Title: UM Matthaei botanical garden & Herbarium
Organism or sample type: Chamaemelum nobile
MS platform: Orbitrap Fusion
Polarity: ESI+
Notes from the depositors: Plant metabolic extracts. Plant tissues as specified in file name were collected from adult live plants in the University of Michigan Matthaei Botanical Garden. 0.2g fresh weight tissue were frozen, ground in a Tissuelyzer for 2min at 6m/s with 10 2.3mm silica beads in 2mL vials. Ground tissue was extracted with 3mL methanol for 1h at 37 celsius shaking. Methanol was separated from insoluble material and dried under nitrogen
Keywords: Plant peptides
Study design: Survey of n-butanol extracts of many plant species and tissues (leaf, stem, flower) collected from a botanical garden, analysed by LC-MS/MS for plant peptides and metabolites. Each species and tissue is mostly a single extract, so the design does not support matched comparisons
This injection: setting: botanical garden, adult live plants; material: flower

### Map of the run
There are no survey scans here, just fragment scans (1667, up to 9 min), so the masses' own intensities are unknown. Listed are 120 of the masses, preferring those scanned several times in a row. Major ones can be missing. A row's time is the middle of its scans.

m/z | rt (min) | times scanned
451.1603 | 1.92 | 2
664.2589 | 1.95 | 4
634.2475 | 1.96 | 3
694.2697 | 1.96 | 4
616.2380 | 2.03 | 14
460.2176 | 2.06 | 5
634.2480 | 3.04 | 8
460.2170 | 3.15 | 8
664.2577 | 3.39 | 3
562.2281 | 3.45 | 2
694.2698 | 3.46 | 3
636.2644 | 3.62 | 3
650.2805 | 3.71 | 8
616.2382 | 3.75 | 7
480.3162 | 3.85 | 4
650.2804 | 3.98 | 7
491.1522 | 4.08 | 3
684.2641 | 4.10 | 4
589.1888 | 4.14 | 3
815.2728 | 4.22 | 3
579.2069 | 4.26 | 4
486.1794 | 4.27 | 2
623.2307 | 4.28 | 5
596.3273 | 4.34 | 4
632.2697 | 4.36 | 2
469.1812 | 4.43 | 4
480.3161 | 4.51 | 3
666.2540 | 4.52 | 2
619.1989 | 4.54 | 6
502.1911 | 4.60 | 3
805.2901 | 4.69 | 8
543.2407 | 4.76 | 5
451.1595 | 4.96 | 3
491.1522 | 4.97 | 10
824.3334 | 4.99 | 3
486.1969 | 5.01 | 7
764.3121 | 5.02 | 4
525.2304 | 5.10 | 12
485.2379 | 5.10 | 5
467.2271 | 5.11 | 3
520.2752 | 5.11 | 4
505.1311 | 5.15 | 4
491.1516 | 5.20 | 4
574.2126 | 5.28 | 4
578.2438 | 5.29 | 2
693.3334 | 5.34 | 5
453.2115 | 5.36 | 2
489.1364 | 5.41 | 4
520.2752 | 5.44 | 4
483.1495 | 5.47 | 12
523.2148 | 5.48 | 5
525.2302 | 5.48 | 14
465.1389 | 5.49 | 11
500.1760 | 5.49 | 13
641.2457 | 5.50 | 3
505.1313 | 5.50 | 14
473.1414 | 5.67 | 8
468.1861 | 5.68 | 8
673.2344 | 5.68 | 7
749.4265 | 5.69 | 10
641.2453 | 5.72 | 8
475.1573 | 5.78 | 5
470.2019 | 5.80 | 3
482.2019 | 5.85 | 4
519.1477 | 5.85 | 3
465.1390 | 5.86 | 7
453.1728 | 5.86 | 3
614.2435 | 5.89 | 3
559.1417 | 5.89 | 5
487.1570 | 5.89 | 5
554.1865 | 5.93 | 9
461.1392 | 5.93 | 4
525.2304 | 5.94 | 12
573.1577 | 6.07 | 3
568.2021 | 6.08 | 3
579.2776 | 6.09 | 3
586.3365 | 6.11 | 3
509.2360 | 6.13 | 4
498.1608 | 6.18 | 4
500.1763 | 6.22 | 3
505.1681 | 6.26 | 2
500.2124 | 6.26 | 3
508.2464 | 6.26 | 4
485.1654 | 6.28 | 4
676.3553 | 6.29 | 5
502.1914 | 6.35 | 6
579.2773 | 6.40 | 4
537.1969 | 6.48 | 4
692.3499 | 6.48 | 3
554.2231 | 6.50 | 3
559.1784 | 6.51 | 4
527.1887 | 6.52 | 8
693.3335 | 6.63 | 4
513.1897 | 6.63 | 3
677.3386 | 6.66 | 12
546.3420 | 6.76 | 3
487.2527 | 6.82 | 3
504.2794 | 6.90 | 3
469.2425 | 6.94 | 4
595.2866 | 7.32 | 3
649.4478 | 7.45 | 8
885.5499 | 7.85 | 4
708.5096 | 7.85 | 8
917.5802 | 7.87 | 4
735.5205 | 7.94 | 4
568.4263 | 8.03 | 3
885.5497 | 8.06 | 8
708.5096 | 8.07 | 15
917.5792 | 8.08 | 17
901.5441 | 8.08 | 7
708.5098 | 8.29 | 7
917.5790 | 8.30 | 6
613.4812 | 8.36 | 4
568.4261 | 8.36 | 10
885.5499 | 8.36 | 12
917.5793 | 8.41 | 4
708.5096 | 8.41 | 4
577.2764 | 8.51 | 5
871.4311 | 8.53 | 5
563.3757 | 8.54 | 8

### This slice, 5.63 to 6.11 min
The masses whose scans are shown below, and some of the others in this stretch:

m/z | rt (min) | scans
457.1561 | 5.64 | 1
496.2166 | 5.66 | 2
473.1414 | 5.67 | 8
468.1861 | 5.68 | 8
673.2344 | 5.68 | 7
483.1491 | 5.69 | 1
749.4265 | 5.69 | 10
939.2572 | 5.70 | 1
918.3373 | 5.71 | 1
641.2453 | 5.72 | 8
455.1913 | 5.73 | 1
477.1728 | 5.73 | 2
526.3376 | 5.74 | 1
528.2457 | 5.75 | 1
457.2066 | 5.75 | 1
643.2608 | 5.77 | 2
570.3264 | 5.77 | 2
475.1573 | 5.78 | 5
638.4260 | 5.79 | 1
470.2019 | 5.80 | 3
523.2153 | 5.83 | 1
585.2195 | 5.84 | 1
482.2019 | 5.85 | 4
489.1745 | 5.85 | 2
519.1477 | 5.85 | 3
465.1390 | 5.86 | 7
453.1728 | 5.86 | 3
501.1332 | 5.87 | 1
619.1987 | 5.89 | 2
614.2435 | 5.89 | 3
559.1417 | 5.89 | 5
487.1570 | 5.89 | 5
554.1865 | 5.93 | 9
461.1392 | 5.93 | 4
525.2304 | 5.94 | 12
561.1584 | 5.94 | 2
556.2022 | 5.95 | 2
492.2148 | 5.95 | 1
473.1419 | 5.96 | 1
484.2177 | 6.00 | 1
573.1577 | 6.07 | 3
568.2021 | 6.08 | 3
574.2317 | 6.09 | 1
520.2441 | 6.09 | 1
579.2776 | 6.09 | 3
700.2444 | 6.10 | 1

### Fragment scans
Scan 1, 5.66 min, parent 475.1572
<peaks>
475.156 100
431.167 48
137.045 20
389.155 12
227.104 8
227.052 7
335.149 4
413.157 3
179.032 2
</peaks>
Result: Likely formula C22H28O10 ([M+Na]+, ion C22H28NaO10+).
Peak assignments: 137.045: C4H9O5+; 179.032: C7H8NaO4+; 227.052: C8H12NaO6+; 227.104: C13H16NaO2+; 335.149: C18H23O6+; 413.157: C21H26NaO7+ loss of CH2O3; 431.167: C21H28NaO8+ loss of CO2; 475.156: C22H28NaO10+ (precursor)

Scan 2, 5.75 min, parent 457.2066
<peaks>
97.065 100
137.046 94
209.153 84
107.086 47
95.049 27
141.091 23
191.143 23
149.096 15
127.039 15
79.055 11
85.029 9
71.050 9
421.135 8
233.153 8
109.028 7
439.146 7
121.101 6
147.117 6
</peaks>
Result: Best ion formula, uncertain: C22H33O10+.
Peak assignments: 71.050: C4H7O+; 79.055: C6H7+; 85.029: C4H5O2+; 95.049: C6H7O+; 97.065: C6H9O+; 107.086: C8H11+; 109.028: C6H5O2+; 121.101: C9H13+; 127.039: C6H7O3+; 137.046: C4H9O5+; 141.091: C8H13O2+; 147.117: C11H15+; 149.096: C10H13O+; 191.143: C13H19O+; 209.153: C13H21O2+; 233.153: C15H21O2+

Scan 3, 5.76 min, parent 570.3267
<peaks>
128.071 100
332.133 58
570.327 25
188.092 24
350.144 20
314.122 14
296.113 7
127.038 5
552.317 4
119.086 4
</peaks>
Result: Formula only (level 4): ion C29H48NO10+; adduct uncertain.
Peak assignments: 119.086: C9H11+; 128.071: C6H10NO2+; 188.092: C8H14NO4+; 296.113: C14H18NO6+; 332.133: C14H22NO8+; 350.144: C14H24NO9+; 552.317: C29H46NO9+ loss of H2O; 570.327: C29H48NO10+ (precursor)

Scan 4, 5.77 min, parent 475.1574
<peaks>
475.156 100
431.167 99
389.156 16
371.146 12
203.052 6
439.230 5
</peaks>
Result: Likely formula C22H28O10 ([M+Na]+, ion C22H28NaO10+).
Peak assignments: 203.052: C6H12NaO6+; 371.146: C19H24NaO6+; 389.156: C19H26NaO7+ loss of C3H2O3; 431.167: C21H28NaO8+ loss of CO2; 475.156: C22H28NaO10+ (precursor)

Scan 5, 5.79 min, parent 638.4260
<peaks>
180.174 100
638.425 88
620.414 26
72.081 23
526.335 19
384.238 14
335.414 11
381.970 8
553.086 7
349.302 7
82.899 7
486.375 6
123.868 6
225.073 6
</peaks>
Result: Best ion formula, uncertain: C35H60NO9+.
Peak assignments: 180.174: C12H22N+; 384.238: C20H34NO6+; 486.375: C34H48NO+; 620.414: C35H58NO8+ loss of H2O; 638.425: C35H60NO9+ (precursor)

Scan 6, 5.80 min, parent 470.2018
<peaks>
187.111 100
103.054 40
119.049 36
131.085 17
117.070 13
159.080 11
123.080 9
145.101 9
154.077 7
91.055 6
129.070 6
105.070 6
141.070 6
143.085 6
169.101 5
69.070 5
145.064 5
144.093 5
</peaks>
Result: Appears at about the same time as scan 1, and the two masses fit one molecule, C22H28O10, as [M+Na]+ there and [M+NH4]+ here. So this ion is probably C22H32NO10+.
Peak assignments: 69.070: C5H9+; 91.055: C7H7+; 103.054: C8H7+; 105.070: C8H9+; 117.070: C9H9+; 119.049: C8H7O+; 123.080: C8H11O+; 129.070: C10H9+; 131.085: C10H11+; 141.070: C11H9+; 143.085: C11H11+; 145.064: C10H9O+; 145.101: C11H13+; 159.080: C11H11O+; 169.101: C13H13+; 187.111: C13H15O+

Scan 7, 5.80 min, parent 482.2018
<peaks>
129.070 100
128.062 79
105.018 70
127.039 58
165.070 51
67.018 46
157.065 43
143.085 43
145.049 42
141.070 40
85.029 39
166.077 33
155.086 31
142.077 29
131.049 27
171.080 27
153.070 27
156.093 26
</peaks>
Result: Likely formula C23H28O10 ([M+NH4]+, ion C23H32NO10+). Class: Fatty Acyls.
Peak assignments: 67.018: C4H3O+; 85.029: C4H5O2+; 105.018: C3H5O4+; 127.039: C6H7O3+; 128.062: C10H8+•; 129.070: C10H9+; 131.049: C9H7O+; 141.070: C11H9+; 142.077: C11H10+•; 143.085: C11H11+; 145.049: C6H9O4+; 153.070: C12H9+; 155.086: C12H11+; 156.093: C12H12+•; 157.065: C11H9O+; 165.070: C13H9+; 166.077: C13H10+•; 171.080: C12H11O+

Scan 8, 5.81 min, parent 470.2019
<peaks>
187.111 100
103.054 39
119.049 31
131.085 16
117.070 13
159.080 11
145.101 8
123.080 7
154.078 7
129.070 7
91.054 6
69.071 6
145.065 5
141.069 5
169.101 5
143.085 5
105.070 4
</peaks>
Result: Elutes with scan 1, and together they fit one molecule, C22H28O10, as [M+Na]+ there and [M+NH4]+ here. So this ion is probably C22H32NO10+.
Peak assignments: 69.071: C5H9+; 91.054: C7H7+; 103.054: C8H7+; 105.070: C8H9+; 117.070: C9H9+; 119.049: C8H7O+; 123.080: C8H11O+; 129.070: C10H9+; 131.085: C10H11+; 141.069: C11H9+; 143.085: C11H11+; 145.065: C10H9O+; 145.101: C11H13+; 159.080: C11H11O+; 169.101: C13H13+; 187.111: C13H15O+

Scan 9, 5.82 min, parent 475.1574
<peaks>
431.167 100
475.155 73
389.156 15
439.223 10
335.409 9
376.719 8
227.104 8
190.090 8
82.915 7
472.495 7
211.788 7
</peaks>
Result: Precursor loses CO2 to 431.167, C3H2O3 to 389.156. Formula: undetermined. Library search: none.

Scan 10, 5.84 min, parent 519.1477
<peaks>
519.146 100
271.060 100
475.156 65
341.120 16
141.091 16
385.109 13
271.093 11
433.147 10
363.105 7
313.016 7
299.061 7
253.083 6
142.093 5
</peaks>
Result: Likely formula C23H28O12 ([M+Na]+, ion C23H28NaO12+).
Peak assignments: 141.091: C8H13O2+; 253.083: C14H14NaO3+; 271.060: C15H11O5+; 299.061: C9H15O11+; 313.016: C10H10NaO10+; 341.120: C14H22NaO8+; 363.105: C16H20NaO8+; 433.147: C20H26NaO9+ loss of C3H2O3; 475.156: C22H28NaO10+ loss of CO2; 519.146: C23H28NaO12+ (precursor)

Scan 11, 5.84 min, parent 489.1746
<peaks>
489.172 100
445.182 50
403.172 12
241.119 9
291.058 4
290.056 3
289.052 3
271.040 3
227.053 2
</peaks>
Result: Likely formula C23H30O10 ([M+Na]+, ion C23H30NaO10+).
Peak assignments: 227.053: C8H12NaO6+; 241.119: C14H18NaO2+; 289.052: C9H14NaO9+; 403.172: C20H28NaO7+ loss of C3H2O3; 445.182: C22H30NaO8+ loss of CO2; 489.172: C23H30NaO10+ (precursor)

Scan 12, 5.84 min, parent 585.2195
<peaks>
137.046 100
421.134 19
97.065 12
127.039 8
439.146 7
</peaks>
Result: Small ions: 127.039 C6H7O3+, 97.065 C6H9O+. Formula: undetermined. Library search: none.

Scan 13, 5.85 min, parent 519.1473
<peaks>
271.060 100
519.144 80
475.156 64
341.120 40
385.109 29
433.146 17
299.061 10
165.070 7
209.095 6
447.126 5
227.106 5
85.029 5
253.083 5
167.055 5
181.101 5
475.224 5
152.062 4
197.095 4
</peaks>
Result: Precursor loses CO2 to 475.156, C3H2O3 to 433.146. Small ions: 85.029 C4H5O2+. Candidate ion formulas, none certain: C23H28NaO12+, score 0.47. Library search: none.

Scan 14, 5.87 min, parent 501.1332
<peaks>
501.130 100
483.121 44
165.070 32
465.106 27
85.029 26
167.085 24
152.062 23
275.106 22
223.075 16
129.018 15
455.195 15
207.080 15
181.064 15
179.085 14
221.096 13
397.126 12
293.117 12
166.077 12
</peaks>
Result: Small ions: 85.029 C4H5O2+. Formula: undetermined. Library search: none.

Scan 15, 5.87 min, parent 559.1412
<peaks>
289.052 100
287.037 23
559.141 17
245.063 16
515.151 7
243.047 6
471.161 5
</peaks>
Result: Likely formula C25H28O13 ([M+Na]+, ion C25H28NaO13+).
Peak assignments: 243.047: C8H12NaO7+; 245.063: C8H14NaO7+; 287.037: C9H12NaO9+; 289.052: C9H14NaO9+; 471.161: C23H28NaO9+ loss of C2O4; 515.151: C24H28NaO11+ loss of CO2; 559.141: C25H28NaO13+ (precursor)

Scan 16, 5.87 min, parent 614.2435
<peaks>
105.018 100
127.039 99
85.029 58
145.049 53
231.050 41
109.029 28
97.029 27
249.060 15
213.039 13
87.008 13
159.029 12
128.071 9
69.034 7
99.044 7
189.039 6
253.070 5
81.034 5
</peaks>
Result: Likely formula C28H36O14 ([M+NH4]+, ion C28H40NO14+).
Peak assignments: 69.034: C4H5O+; 81.034: C5H5O+; 85.029: C4H5O2+; 87.008: C3H3O3+; 97.029: C5H5O2+; 99.044: C5H7O2+; 105.018: C3H5O4+; 109.029: C6H5O2+; 127.039: C6H7O3+; 145.049: C6H9O4+; 159.029: C6H7O5+; 189.039: C7H9O6+; 213.039: C9H9O6+; 231.050: C9H11O7+; 249.060: C9H13O8+; 253.070: C12H13O6+

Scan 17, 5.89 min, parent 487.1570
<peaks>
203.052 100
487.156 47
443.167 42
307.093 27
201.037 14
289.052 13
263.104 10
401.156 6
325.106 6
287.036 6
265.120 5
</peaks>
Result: Appears at about the same time as scan 7, and the two masses fit one molecule, C23H28O10, as [M+NH4]+ there and [M+Na]+ here. That would make the ion C23H28NaO10+.
Ranked candidates for C23H28O10 [M+Na]+: CC#CC#CC#CC=CCCC(CCOC(=O)CC(=O)O)OC1OC(CO)C(O)C(O)C1O, p=46%; something else, p=54%
Peak assignments: 201.037: C6H10NaO6+; 203.052: C6H12NaO6+; 263.104: C16H16NaO2+; 265.120: C16H18NaO2+; 289.052: C9H14NaO9+; 307.093: C17H16NaO4+; 325.106: C17H18NaO5+; 401.156: C20H26NaO7+ loss of C3H2O3; 443.167: C22H28NaO8+ loss of CO2; 487.156: C23H28NaO10+ (precursor)

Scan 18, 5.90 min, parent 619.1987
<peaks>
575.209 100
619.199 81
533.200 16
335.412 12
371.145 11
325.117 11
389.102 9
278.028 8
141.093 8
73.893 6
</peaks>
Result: Appears at about the same time as scan 16, and the two masses fit one molecule, C28H36O14, as [M+NH4]+ there and [M+Na]+ here. That would make the ion C28H36NaO14+.
Peak assignments: 371.145: C19H24NaO6+; 533.200: C25H34NaO11+ loss of C3H2O3; 575.209: C27H36NaO12+ loss of CO2; 619.199: C28H36NaO14+ (precursor)

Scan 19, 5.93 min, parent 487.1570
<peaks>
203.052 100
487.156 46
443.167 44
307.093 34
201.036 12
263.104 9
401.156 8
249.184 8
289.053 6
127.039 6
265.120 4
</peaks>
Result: Elutes with scan 7, and together they fit one molecule, C23H28O10, as [M+NH4]+ there and [M+Na]+ here. The ion is then C23H28NaO10+.
Ranked candidates for C23H28O10 [M+Na]+: CC#CC#CC#CC=CCCC(CCOC(=O)CC(=O)O)OC1OC(CO)C(O)C(O)C1O, p=46%; something else, p=54%
Peak assignments: 127.039: C6H7O3+; 201.036: C6H10NaO6+; 203.052: C6H12NaO6+; 263.104: C16H16NaO2+; 265.120: C16H18NaO2+; 289.053: C9H14NaO9+; 307.093: C17H16NaO4+; 401.156: C20H26NaO7+ loss of C3H2O3; 443.167: C22H28NaO8+ loss of CO2; 487.156: C23H28NaO10+ (precursor)

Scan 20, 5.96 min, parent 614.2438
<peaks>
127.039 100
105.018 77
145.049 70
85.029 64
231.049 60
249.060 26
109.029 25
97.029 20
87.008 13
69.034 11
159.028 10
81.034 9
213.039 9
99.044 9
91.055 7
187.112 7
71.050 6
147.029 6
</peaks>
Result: Likely formula C28H36O14 ([M+NH4]+, ion C28H40NO14+).
Peak assignments: 69.034: C4H5O+; 71.050: C4H7O+; 81.034: C5H5O+; 85.029: C4H5O2+; 87.008: C3H3O3+; 91.055: C7H7+; 97.029: C5H5O2+; 99.044: C5H7O2+; 105.018: C3H5O4+; 109.029: C6H5O2+; 127.039: C6H7O3+; 145.049: C6H9O4+; 147.029: C5H7O5+; 187.112: C13H15O+; 213.039: C9H9O6+; 231.049: C9H11O7+; 249.060: C9H13O8+

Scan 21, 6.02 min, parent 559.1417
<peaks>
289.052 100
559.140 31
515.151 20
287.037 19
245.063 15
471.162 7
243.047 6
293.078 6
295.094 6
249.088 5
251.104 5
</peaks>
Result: Likely formula C25H28O13 ([M+Na]+, ion C25H28NaO13+).
Peak assignments: 243.047: C8H12NaO7+; 245.063: C8H14NaO7+; 249.088: C15H14NaO2+; 251.104: C15H16NaO2+; 287.037: C9H12NaO9+; 289.052: C9H14NaO9+; 293.078: C16H14NaO4+; 295.094: C16H16NaO4+; 471.162: C23H28NaO9+ loss of C2O4; 515.151: C24H28NaO11+ loss of CO2; 559.140: C25H28NaO13+ (precursor)

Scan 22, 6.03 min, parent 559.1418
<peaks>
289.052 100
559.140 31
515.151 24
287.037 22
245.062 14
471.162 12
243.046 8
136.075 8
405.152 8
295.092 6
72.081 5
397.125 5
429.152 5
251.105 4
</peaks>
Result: Likely formula C25H28O13 ([M+Na]+, ion C25H28NaO13+).
Peak assignments: 243.046: C8H12NaO7+; 251.105: C15H16NaO2+; 287.037: C9H12NaO9+; 289.052: C9H14NaO9+; 397.125: C20H22NaO7+; 429.152: C21H26NaO8+; 471.162: C23H28NaO9+ loss of C2O4; 515.151: C24H28NaO11+ loss of CO2; 559.140: C25H28NaO13+ (precursor)

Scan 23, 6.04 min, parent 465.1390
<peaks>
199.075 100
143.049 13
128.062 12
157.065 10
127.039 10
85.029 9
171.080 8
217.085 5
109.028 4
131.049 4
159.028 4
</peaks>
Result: Ion formula C22H25O11+; adduct and structure open.
Peak assignments: 85.029: C4H5O2+; 109.028: C6H5O2+; 127.039: C6H7O3+; 128.062: C10H8+•; 131.049: C9H7O+; 143.049: C10H7O+; 157.065: C11H9O+; 159.028: C6H7O5+; 171.080: C12H11O+; 199.075: C13H11O2+; 217.085: C13H13O3+

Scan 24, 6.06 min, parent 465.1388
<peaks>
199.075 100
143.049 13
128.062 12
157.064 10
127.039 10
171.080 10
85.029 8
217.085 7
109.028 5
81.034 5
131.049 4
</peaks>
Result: Ion formula C22H25O11+; adduct and structure open.
Peak assignments: 81.034: C5H5O+; 85.029: C4H5O2+; 109.028: C6H5O2+; 127.039: C6H7O3+; 128.062: C10H8+•; 131.049: C9H7O+; 143.049: C10H7O+; 157.064: C11H9O+; 171.080: C12H11O+; 199.075: C13H11O2+; 217.085: C13H13O3+

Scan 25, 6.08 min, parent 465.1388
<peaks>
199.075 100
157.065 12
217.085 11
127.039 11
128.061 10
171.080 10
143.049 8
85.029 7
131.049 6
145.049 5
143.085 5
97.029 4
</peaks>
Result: Ion formula C22H25O11+; adduct and structure open.
Peak assignments: 85.029: C4H5O2+; 97.029: C5H5O2+; 127.039: C6H7O3+; 128.061: C10H8+•; 131.049: C9H7O+; 143.049: C10H7O+; 143.085: C11H11+; 145.049: C6H9O4+; 157.065: C11H9O+; 171.080: C12H11O+; 199.075: C13H11O2+; 217.085: C13H13O3+

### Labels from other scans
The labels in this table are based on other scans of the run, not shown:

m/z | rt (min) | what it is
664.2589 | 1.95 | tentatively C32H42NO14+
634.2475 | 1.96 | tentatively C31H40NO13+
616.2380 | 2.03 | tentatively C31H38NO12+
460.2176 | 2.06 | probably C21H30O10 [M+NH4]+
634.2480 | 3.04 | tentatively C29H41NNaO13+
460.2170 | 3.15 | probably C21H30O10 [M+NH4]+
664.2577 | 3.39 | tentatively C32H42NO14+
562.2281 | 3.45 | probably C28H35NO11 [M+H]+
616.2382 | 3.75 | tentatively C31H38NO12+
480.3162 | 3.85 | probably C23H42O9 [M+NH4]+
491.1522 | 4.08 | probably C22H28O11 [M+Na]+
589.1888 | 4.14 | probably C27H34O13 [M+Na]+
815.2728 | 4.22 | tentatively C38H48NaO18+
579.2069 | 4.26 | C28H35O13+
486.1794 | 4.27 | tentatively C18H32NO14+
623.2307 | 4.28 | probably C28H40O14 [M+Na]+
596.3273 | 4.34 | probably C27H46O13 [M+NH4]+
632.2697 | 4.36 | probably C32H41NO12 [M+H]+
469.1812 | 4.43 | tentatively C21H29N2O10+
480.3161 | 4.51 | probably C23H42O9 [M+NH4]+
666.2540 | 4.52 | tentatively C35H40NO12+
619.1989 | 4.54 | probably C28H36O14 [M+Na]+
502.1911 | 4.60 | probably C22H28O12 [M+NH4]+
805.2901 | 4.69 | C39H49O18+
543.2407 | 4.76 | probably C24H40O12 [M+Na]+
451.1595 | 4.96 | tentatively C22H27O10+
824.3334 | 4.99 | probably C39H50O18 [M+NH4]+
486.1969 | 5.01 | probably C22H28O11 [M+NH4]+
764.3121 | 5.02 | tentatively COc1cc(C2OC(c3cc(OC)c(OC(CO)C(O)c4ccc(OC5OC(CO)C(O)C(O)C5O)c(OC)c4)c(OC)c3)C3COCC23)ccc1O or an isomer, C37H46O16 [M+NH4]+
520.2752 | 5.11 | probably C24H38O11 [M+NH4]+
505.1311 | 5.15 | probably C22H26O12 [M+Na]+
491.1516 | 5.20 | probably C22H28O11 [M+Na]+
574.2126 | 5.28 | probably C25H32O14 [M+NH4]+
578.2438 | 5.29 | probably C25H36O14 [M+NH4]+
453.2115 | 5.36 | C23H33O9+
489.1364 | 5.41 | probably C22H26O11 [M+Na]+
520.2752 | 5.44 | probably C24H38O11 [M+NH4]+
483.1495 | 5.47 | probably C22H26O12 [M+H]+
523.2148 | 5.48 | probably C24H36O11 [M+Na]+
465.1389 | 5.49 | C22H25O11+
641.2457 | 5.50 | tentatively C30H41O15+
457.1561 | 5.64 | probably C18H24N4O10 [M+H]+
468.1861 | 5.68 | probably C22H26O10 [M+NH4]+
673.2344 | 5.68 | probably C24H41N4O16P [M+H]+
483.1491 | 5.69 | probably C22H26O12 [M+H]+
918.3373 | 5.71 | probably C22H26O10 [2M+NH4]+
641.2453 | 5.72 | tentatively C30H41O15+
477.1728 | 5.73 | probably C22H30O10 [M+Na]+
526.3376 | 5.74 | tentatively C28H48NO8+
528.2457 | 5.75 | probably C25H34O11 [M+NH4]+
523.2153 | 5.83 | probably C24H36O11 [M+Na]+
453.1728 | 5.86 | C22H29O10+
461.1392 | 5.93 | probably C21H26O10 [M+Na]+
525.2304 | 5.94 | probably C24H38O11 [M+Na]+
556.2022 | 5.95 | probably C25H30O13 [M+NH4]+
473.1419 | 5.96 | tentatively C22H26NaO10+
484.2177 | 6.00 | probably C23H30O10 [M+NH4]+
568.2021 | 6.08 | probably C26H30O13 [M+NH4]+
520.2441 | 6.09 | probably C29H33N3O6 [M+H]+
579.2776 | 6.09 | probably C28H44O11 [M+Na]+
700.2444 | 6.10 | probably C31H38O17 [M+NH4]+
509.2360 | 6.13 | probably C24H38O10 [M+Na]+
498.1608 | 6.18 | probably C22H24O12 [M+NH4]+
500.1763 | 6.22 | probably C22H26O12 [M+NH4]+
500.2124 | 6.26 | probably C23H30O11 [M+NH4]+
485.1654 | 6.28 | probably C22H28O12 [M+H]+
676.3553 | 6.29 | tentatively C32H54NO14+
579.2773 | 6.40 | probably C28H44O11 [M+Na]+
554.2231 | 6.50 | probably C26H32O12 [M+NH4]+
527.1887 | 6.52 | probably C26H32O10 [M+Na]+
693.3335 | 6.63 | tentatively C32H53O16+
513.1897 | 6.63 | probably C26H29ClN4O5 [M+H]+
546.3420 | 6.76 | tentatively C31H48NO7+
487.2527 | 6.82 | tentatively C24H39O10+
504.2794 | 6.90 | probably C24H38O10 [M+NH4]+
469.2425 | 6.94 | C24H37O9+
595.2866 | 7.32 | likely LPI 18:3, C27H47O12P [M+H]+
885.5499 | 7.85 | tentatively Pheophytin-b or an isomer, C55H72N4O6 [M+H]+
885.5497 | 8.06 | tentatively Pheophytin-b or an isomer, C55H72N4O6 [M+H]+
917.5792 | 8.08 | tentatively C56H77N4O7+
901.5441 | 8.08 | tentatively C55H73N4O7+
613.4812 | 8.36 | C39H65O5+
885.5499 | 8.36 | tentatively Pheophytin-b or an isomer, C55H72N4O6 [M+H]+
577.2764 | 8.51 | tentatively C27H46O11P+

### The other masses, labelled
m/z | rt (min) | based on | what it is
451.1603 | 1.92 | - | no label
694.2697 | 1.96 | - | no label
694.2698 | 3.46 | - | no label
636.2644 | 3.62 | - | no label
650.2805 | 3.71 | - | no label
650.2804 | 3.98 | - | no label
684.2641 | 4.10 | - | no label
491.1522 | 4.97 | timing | probably [M+Na]+ of the molecule that gives 486.1969 (C22H28O11)
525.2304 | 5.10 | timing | probably [M+Na]+ of the molecule that gives 520.2752 (C24H38O11)
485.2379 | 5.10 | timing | probably [M+H-H2O]+ of the molecule that gives 520.2752 (C24H38O11)
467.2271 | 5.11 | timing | probably [M+H-2H2O]+ of the molecule that gives 520.2752 (C24H38O11)
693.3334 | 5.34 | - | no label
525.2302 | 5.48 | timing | probably [M+Na]+ of the molecule that gives 520.2752 (C24H38O11)
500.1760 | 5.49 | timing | probably [M+NH4]+ of the molecule that gives 483.1495 (C22H26O12)
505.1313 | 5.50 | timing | probably [M+Na]+ of the molecule that gives 483.1495 (C22H26O12)
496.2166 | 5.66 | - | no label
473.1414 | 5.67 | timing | probably [M+Na]+ of the molecule that gives 468.1861 (C22H26O10)
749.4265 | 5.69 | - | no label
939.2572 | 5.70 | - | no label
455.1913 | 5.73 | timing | probably [M+H]+ of the molecule that gives 477.1728 (C22H30O10)
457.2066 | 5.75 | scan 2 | tentatively C22H33O10+
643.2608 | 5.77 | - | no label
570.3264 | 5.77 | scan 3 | C29H48NO10+
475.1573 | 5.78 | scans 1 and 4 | probably C22H28O10 [M+Na]+
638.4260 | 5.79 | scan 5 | tentatively C35H60NO9+
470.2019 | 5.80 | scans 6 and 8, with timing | probably [M+NH4]+ of the molecule that gives 475.1573 (C22H28O10)
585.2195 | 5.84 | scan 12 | no label
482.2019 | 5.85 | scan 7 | probably C23H28O10 [M+NH4]+
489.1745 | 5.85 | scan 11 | probably C23H30O10 [M+Na]+
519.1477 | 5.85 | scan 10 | probably C23H28O12 [M+Na]+
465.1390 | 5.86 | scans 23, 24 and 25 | C22H25O11+
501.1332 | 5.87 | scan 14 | no label
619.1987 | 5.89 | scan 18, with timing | probably [M+Na]+ of the molecule that gives 614.2435 (C28H36O14)
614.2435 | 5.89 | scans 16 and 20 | probably C28H36O14 [M+NH4]+
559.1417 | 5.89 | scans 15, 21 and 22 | probably C25H28O13 [M+Na]+
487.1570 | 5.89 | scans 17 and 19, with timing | probably [M+Na]+ of the molecule that gives 482.2019 (C23H28O10)
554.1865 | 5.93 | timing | probably [M+NH4]+ of the molecule that gives 559.1417 (C25H28O13)
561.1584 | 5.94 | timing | probably [M+Na]+ of the molecule that gives 556.2022 (C25H30O13)
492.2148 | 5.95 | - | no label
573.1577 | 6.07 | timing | probably [M+Na]+ of the molecule that gives 568.2021 (C26H30O13)
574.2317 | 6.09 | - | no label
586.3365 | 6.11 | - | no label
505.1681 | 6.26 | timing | probably [M+Na]+ of the molecule that gives 500.2124 (C23H30O11)
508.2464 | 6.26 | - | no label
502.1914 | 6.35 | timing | probably [M+NH4]+ of the molecule that gives 485.1654 (C22H28O12)
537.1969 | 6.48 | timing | probably [M+H]+ of the molecule that gives 554.2231 (C26H32O12)
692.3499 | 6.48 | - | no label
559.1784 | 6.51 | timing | probably [M+Na]+ of the molecule that gives 554.2231 (C26H32O12)
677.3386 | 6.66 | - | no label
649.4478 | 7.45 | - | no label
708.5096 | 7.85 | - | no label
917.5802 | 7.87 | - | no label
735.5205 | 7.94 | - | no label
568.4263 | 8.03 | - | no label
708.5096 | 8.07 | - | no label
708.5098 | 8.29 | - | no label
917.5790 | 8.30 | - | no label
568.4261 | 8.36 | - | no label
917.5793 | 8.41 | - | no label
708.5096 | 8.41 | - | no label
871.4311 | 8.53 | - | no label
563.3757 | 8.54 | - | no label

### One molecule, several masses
- At 5.01 min, 2 masses probably come from one molecule, C22H28O11: 486.1969 [M+NH4]+ and 491.1522 [M+Na]+.
- At 5.11 min, 4 masses probably come from one molecule, C24H38O11: 520.2752 [M+NH4]+, 525.2304 [M+Na]+, 485.2379 [M+H-H2O]+ and 467.2271 [M+H-2H2O]+.
- At 5.44 min, 2 masses probably come from one molecule, C24H38O11: 520.2752 [M+NH4]+ and 525.2302 [M+Na]+.
- At 5.47 min, 3 masses probably come from one molecule, C22H26O12: 483.1495 [M+H]+, 505.1313 [M+Na]+ and 500.1760 [M+NH4]+.
- At 5.68 min, 2 masses probably come from one molecule, C22H26O10: 468.1861 [M+NH4]+ and 473.1414 [M+Na]+.
- At 5.73 min, 2 masses probably come from one molecule, C22H30O10: 477.1728 [M+Na]+ and 455.1913 [M+H]+.
- At 5.78 min, 2 masses probably come from one molecule, C22H28O10: 475.1573 [M+Na]+ and 470.2019 [M+NH4]+.
- At 5.85 min, 2 masses probably come from one molecule, C23H28O10: 482.2019 [M+NH4]+ and 487.1570 [M+Na]+.
- At 5.89 min, 2 masses probably come from one molecule, C28H36O14: 614.2435 [M+NH4]+ and 619.1987 [M+Na]+.
- At 5.89 min, 2 masses probably come from one molecule, C25H28O13: 559.1417 [M+Na]+ and 554.1865 [M+NH4]+.
- At 5.95 min, 2 masses probably come from one molecule, C25H30O13: 556.2022 [M+NH4]+ and 561.1584 [M+Na]+.
- At 6.08 min, 2 masses probably come from one molecule, C26H30O13: 568.2021 [M+NH4]+ and 573.1577 [M+Na]+.
- At 6.26 min, 2 masses probably come from one molecule, C23H30O11: 500.2124 [M+NH4]+ and 505.1681 [M+Na]+.
- At 6.28 min, 2 masses probably come from one molecule, C22H28O12: 485.1654 [M+H]+ and 502.1914 [M+NH4]+.
- At 6.50 min, 3 masses probably come from one molecule, C26H32O12: 554.2231 [M+NH4]+, 537.1969 [M+H]+ and 559.1784 [M+Na]+.